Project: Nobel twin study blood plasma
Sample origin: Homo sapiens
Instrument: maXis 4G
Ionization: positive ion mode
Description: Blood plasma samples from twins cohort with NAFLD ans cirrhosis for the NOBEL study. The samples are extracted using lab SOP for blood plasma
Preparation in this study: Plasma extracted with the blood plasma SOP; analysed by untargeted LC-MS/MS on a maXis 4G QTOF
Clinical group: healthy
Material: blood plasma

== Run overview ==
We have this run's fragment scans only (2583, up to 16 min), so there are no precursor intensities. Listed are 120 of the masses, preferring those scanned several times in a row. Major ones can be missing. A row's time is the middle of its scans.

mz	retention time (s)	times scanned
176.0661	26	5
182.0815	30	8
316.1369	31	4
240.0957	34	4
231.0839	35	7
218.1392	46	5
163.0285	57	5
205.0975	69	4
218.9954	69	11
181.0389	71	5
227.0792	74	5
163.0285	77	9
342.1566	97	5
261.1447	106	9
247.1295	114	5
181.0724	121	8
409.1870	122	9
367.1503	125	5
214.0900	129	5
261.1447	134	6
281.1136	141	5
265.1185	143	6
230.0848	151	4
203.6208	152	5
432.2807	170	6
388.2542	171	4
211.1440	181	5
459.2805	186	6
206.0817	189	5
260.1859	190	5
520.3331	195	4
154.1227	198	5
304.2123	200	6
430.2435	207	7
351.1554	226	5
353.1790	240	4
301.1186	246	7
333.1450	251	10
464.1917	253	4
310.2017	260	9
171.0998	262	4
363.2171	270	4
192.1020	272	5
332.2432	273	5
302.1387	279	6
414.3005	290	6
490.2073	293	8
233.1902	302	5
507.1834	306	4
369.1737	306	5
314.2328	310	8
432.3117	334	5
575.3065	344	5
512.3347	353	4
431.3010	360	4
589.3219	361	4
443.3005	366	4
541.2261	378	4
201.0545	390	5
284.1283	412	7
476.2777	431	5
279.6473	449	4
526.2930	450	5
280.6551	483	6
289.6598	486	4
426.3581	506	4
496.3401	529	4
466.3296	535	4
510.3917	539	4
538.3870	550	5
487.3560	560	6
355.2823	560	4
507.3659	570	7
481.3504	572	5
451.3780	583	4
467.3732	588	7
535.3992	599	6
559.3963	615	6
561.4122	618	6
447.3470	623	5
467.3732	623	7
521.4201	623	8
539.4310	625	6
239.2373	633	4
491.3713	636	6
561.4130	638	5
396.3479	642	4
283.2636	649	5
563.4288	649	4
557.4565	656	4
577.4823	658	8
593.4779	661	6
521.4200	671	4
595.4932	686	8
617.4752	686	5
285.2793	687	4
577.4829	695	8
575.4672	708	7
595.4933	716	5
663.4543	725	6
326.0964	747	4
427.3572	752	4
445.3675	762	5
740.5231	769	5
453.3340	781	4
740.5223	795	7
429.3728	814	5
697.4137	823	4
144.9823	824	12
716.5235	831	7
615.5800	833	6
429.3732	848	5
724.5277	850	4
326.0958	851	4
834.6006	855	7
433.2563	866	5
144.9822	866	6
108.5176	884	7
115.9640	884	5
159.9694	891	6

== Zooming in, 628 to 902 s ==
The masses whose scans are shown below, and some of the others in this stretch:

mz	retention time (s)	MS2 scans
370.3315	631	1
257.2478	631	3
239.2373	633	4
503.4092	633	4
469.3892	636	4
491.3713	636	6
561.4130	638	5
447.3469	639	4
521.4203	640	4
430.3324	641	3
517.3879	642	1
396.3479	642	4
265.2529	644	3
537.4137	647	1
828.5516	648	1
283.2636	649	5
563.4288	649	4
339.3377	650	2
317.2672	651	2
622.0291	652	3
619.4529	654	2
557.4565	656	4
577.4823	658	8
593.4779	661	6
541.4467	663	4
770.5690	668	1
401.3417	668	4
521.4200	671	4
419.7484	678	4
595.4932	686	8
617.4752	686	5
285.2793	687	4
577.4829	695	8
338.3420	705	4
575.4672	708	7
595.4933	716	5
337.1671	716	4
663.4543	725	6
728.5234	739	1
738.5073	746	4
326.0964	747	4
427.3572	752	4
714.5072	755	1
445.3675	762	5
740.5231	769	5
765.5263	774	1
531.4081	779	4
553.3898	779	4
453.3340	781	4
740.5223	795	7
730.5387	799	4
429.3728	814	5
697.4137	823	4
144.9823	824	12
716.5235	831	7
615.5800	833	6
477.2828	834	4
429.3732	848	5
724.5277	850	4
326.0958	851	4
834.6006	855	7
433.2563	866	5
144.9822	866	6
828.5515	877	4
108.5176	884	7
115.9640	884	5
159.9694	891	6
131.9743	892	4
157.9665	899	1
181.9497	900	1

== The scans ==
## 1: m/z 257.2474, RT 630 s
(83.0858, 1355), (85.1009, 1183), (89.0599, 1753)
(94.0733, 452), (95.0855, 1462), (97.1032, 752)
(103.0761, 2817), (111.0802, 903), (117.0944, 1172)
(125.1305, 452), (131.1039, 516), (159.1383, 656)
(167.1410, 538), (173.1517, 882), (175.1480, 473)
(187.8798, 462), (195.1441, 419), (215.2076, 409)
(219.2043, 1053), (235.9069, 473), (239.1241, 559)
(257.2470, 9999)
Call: Composition C16H33O2+; not identified further.

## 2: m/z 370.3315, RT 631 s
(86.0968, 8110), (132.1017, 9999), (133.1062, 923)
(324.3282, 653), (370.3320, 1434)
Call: Composition C22H44NO3+; not identified further. This scan alone may not settle the call.
Annotated peaks:
  370.3320: C22H44NO3+ precursor
  132.1017: C6H14NO2+
  86.0968: C5H12N+

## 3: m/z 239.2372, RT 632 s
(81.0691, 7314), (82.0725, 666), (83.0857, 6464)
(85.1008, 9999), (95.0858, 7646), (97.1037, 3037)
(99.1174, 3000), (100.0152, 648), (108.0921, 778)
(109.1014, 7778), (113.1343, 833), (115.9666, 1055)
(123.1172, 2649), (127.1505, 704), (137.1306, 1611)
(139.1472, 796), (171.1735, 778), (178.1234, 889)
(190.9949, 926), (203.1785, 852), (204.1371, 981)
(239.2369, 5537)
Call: Composition C16H31O+; not identified further. Likely class: Fatty Acyls. This scan alone may not settle the call.
Candidates for C16H32O2 [M+H-H2O]+, with the chance of each:
  Palmitic acid, CCCCCCCCCCCCCCCC(=O)O, p=0.47
  2,3-dimethyltetradecanoic acid, CCCCCCCCCCCC(C)C(C)C(=O)O, p=0.05
  other, p=0.48
Annotated peaks:
  239.2369: C16H31O+ precursor
  123.1172: C9H15+
  109.1014: C8H13+
  99.1174: C7H15+
  95.0858: C7H11+
  85.1008: C6H13+
  83.0857: C6H11+
  81.0691: C6H9+

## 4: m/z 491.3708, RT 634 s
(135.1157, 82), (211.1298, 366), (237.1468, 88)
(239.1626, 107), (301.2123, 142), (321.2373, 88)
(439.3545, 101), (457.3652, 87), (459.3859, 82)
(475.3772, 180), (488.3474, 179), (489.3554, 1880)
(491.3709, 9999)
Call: Tentative composition C28H52NaO5+.

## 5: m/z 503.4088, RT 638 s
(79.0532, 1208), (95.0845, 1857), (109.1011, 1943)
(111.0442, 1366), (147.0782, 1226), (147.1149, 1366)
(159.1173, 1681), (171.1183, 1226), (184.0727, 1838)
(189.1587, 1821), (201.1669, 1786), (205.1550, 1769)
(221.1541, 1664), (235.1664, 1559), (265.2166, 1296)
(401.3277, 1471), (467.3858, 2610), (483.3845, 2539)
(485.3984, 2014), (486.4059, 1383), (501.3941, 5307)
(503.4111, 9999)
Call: Neutral losses: H2O to 485.3984. Small ions: 159.1173 C12H15+, 111.0442 C6H7O2+, 109.1011 C8H13+.

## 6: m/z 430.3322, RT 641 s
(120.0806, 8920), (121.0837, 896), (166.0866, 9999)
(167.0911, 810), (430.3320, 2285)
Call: C27H44NO3+; most likely C27H43NO3 as [M+H]+. No structure assigned. Likely class: Carboxylic acids and derivatives.
Annotated peaks:
  430.3320: C27H44NO3+ precursor
  166.0866: C9H12NO2+
  120.0806: C8H10N+

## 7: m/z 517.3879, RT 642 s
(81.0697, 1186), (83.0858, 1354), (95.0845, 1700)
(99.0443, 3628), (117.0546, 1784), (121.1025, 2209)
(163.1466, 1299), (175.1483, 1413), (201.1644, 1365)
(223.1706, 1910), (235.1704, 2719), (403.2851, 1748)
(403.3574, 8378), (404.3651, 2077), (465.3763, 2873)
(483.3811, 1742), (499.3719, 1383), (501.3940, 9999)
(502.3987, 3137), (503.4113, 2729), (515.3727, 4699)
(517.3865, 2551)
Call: Composition C32H53O5+; not identified further. This scan alone may not settle the call.

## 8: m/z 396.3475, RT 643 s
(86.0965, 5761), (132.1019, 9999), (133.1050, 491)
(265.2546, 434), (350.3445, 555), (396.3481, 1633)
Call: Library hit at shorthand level: FA 18:1 amide of leucine | C24H45NO3 | [M+H]+.
Annotated peaks:
  396.3481: C24H46NO3+ precursor
  132.1019: C6H14NO2+
  86.0965: C5H12N+

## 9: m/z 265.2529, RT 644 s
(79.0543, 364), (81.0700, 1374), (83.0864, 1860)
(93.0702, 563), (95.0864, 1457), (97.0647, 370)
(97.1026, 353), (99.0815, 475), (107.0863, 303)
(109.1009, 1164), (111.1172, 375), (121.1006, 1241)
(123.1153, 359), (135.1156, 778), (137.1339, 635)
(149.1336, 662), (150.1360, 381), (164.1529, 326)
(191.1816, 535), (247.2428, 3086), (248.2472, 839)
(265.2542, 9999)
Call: C18H33O+; most likely C18H34O2 as [M+H-H2O]+. No structure assigned.
Annotated peaks:
  265.2542: C18H33O+ precursor
  247.2428: C18H31+ (loss of H2O)
  149.1336: C11H17+
  121.1006: C9H13+
  111.1172: C8H15+
  109.1009: C8H13+
  107.0863: C8H11+
  99.0815: C6H11O+
  97.0647: C6H9O+
  95.0864: C7H11+
  93.0702: C7H9+
  83.0864: C6H11+
  81.0700: C6H9+
  79.0543: C6H7+

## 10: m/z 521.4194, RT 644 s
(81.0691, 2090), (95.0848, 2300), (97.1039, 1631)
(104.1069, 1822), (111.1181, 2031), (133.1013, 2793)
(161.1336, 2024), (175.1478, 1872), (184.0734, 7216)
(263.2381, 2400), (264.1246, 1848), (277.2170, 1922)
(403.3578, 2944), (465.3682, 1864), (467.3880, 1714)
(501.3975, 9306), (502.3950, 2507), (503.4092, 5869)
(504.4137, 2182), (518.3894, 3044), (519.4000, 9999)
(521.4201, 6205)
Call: Neutral losses: H2O to 503.4092, 3 H2O to 467.3880. Small ions: 133.1013 C10H13+, 104.1069 C5H14NO+. Often a marker: 104.1069 (choline); isomers are possible.

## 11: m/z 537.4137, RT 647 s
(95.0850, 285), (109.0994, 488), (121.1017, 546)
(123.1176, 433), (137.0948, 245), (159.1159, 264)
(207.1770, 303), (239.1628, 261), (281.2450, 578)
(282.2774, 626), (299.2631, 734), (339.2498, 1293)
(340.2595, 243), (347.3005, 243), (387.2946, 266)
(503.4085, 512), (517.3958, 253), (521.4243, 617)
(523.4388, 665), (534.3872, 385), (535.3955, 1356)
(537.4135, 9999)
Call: Tentative composition C30H58NaO6+. This scan alone may not settle the call.

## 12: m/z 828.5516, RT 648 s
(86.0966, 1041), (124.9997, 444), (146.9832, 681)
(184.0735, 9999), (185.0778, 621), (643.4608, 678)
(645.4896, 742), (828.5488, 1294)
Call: Tentative composition C48H79NO8P+. Likely class: Glycerophospholipids.
Annotated peaks:
  828.5488: C48H79NO8P+ precursor
  645.4896: C43H65O4+
  184.0735: C5H15NO4P+
  124.9997: C2H6O4P+
  86.0966: C5H12N+

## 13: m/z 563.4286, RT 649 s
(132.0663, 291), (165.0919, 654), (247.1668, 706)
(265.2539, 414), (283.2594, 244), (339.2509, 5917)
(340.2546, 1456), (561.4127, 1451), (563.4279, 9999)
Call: Tentative composition C32H60NaO6+.
Annotated peaks:
  563.4279: C32H60NaO6+ precursor
  339.2509: C18H36NaO4+
  265.2539: C18H33O+
  247.1668: C14H24NaO2+
  165.0919: C10H13O2+

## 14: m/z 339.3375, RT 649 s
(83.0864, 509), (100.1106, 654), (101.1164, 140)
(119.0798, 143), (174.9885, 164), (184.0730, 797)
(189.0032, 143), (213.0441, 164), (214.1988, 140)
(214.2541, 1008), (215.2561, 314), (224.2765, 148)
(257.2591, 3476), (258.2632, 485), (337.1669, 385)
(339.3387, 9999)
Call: Tentative composition C21H43N2O+. This scan alone may not settle the call.
Candidates for C21H42N2O [M+H]+, with the chance of each:
  1-cyclohexyl-3-tetradecylurea, CCCCCCCCCCCCCCNC(=O)NC1CCCCC1, p=0.27
  other, p=0.73
Annotated peaks:
  339.3387: C21H43N2O+ precursor
  257.2591: C15H33N2O+ (loss of C6H10)
  214.2541: C14H32N+
  83.0864: C6H11+

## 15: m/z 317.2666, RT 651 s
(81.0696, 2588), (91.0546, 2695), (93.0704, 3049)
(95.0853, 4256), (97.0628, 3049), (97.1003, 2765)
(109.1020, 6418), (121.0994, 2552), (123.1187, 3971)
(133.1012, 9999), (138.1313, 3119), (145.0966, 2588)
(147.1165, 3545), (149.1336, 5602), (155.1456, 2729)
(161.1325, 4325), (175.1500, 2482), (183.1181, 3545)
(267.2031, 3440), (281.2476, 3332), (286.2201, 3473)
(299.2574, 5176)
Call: Neutral losses: H2O to 299.2574. Small ions: 95.0853 C7H11+, 93.0704 C7H9+, 91.0546 C7H7+, 81.0696 C6H9+. Often a marker: 91.0546 (benzyl or tropylium); isomers are possible.

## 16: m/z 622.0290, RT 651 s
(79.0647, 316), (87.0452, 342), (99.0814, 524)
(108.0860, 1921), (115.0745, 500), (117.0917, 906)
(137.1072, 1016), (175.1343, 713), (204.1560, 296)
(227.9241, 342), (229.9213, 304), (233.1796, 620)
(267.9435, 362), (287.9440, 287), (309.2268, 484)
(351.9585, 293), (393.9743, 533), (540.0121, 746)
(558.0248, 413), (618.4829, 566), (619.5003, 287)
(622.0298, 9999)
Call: Small ions: 137.1072 C8H13N2+, 117.0917 C6H13O2+.

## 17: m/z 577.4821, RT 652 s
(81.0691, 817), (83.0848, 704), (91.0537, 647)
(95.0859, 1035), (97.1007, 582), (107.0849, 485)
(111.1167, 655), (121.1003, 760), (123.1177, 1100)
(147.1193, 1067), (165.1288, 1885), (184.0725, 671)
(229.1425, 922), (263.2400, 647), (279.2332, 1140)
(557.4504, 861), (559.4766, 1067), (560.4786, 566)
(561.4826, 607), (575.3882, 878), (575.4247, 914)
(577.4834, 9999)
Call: Small ions: 111.1167 C8H15+, 97.1007 C7H13+, 95.0859 C7H11+, 91.0537 C7H7+. Often a marker: 91.0537 (benzyl or tropylium); isomers are possible.

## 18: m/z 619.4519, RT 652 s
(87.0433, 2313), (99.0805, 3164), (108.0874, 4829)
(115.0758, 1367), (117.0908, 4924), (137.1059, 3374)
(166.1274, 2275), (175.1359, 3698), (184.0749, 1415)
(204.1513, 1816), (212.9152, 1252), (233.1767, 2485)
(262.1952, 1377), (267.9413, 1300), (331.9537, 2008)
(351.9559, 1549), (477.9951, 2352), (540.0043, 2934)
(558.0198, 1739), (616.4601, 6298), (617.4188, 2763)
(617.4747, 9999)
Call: Small ions: 117.0908 C6H13O2+, 115.0758 C6H11O2+, 99.0805 C6H11O+.

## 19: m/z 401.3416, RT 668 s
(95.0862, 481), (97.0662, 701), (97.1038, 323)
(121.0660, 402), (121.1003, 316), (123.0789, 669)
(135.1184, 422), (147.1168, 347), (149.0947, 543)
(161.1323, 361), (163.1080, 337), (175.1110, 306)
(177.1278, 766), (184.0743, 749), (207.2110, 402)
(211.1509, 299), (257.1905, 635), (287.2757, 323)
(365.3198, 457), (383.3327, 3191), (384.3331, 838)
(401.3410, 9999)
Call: Composition C27H45O2+; not identified further.
Candidates for C27H44O2 [M+H]+, with the chance of each:
  alfacalcidol, C=C1C(=CC=C2CCCC3(C)C2CCC3C(C)CCCC(C)C)CC(O)CC1O, p=0.25
  7-alpha-hydroxy-4-cholesten-3-one, CC(C)CCCC(C)C1CCC2C3C(O)CC4=CC(=O)CCC4(C)C3CCC12C, p=0.04
  Colestolone, CC(C)CCCC(C)C1CC(=O)C2=C3CCC4CC(O)CCC4(C)C3CCC21C, p=0.04
  other, p=0.67
Annotated peaks:
  401.3410: C27H45O2+ precursor
  383.3327: C27H43O+ (loss of H2O)
  365.3198: C27H41+ (loss of 2 H2O)
  257.1905: C18H25O+
  207.2110: C15H27+
  177.1278: C12H17O+
  175.1110: C12H15O+
  161.1323: C12H17+
  147.1168: C11H15+
  95.0862: C7H11+

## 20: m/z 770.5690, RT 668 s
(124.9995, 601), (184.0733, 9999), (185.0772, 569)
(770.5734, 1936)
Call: Composition C43H81NO8P+; not identified further.
Annotated peaks:
  770.5734: C43H81NO8P+ precursor
  184.0733: C5H15NO4P+
  124.9995: C2H6O4P+

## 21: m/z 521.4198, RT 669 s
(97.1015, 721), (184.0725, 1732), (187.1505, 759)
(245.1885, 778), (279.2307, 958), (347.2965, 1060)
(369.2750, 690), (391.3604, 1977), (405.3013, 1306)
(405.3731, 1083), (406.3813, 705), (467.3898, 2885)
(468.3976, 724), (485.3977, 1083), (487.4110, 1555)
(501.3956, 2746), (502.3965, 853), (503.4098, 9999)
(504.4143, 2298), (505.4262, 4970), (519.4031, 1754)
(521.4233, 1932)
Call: Tentative composition C32H57O5+.
Annotated peaks:
  521.4233: C32H57O5+ precursor
  503.4098: C32H55O4+ (loss of H2O)
  485.3977: C32H53O3+ (loss of 2 H2O)
  467.3898: C32H51O2+ (loss of 3 H2O)
  405.3731: C27H49O2+
  405.3013: C25H41O4+
  97.1015: C7H13+

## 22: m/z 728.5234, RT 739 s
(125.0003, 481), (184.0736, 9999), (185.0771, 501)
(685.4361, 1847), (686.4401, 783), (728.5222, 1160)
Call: phosphatidylcholine; PC 32:3; C40H74NO8P; [M+H]+. Only the total of carbons and double bonds is known.
Annotated peaks:
  728.5222: C40H75NO8P+ precursor
  184.0736: C5H15NO4P+
  125.0003: C2H6O4P+

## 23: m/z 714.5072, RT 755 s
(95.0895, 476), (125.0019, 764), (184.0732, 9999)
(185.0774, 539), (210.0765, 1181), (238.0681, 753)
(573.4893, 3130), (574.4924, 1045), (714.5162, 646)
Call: Composition C39H73NO8P+; not identified further. Likely class: Glycerophospholipids.
Annotated peaks:
  714.5162: C39H73NO8P+ precursor
  573.4893: C37H65O4+
  210.0765: C10H12NO4+
  184.0732: C5H15NO4P+

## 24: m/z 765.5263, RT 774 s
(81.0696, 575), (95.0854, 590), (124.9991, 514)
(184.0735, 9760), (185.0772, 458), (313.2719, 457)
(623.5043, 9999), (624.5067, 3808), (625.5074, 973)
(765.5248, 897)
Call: Composition C43H75NO8P+; not identified further. The selected precursor is its M+1 isotope peak.

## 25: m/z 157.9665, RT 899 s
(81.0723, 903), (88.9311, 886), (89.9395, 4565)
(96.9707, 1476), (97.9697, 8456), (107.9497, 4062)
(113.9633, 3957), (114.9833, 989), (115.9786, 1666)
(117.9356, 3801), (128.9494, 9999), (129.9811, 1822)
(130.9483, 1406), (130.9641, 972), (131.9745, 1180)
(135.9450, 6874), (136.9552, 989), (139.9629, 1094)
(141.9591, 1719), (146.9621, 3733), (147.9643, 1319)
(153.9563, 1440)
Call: Likely inorganic or metal-containing ion.

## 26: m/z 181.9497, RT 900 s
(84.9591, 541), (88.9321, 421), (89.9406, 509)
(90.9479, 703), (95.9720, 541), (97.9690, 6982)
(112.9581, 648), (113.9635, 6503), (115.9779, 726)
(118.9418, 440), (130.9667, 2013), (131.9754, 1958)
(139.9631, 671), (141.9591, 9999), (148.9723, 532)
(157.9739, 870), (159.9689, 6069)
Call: Likely inorganic or metal-containing ion.

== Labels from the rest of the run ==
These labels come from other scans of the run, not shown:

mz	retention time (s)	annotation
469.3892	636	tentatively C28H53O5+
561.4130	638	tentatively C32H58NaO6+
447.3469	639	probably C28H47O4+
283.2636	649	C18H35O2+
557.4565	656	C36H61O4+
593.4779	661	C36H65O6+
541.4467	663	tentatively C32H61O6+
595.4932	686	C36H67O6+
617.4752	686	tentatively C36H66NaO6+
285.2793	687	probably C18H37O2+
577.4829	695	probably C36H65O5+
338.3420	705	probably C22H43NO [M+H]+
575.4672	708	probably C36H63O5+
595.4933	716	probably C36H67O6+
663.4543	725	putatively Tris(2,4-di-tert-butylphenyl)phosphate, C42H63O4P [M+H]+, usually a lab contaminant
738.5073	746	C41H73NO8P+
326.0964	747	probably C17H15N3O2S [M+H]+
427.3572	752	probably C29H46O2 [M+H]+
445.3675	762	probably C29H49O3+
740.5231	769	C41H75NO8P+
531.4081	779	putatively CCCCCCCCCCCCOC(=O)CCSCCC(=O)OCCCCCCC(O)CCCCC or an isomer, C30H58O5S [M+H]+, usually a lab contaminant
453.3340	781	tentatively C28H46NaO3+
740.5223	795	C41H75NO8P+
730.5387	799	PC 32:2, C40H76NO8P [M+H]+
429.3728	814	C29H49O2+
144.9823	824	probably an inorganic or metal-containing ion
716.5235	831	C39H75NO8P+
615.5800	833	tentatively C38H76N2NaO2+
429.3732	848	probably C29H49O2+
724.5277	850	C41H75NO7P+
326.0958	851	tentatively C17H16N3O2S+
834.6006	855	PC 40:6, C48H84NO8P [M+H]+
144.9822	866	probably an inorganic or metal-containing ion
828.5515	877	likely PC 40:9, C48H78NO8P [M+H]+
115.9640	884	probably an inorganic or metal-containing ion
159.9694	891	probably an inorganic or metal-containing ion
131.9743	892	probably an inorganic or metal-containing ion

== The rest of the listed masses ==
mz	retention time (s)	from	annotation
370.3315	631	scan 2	probably C22H44NO3+
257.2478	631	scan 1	probably C16H33O2+
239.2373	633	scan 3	probably C16H31O+
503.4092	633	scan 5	not assigned
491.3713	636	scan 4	tentatively C28H52NaO5+
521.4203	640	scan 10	not assigned
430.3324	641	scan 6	probably C27H43NO3 [M+H]+
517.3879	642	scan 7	probably C32H53O5+
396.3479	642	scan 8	putatively FA 18:1 amide of leucine, C24H45NO3 [M+H]+
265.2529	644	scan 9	probably C18H34O2 [M+H-H2O]+
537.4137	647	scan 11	tentatively C30H58NaO6+
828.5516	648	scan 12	tentatively C48H79NO8P+
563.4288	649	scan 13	tentatively C32H60NaO6+
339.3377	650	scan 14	tentatively C21H43N2O+
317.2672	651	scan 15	not assigned
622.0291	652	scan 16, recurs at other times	not assigned (perhaps background, or a peak's tail)
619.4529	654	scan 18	not assigned
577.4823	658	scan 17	not assigned
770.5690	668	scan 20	C43H81NO8P+
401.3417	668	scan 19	C27H45O2+
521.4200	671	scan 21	tentatively C32H57O5+
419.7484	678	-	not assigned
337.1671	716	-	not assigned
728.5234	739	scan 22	PC 32:3, C40H74NO8P [M+H]+
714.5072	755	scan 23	C39H73NO8P+
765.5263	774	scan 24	perhaps an isotope peak of C43H75NO8P+
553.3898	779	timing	probably [M+Na]+ of the molecule that gives 531.4081 (putatively CCCCCCCCCCCCOC(=O)CCSCCC(=O)OCCCCCCC(O)CCCCC or an isomer), usually a lab contaminant
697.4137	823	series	probably an ethoxylated polymer, in a series with steps of C2H4O
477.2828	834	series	probably an ethoxylated polymer, in a series with steps of C2H4O
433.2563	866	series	probably an ethoxylated polymer, in a series with steps of C2H4O
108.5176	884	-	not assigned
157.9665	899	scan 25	probably an inorganic or metal-containing ion
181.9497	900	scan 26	probably an inorganic or metal-containing ion

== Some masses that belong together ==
- At 779 s, 2 masses probably come from one molecule, putatively CCCCCCCCCCCCOC(=O)CCSCCC(=O)OCCCCCCC(O)CCCCC or an isomer (C30H58O5S), usually a lab contaminant: 531.4081 [M+H]+ and 553.3898 [M+Na]+.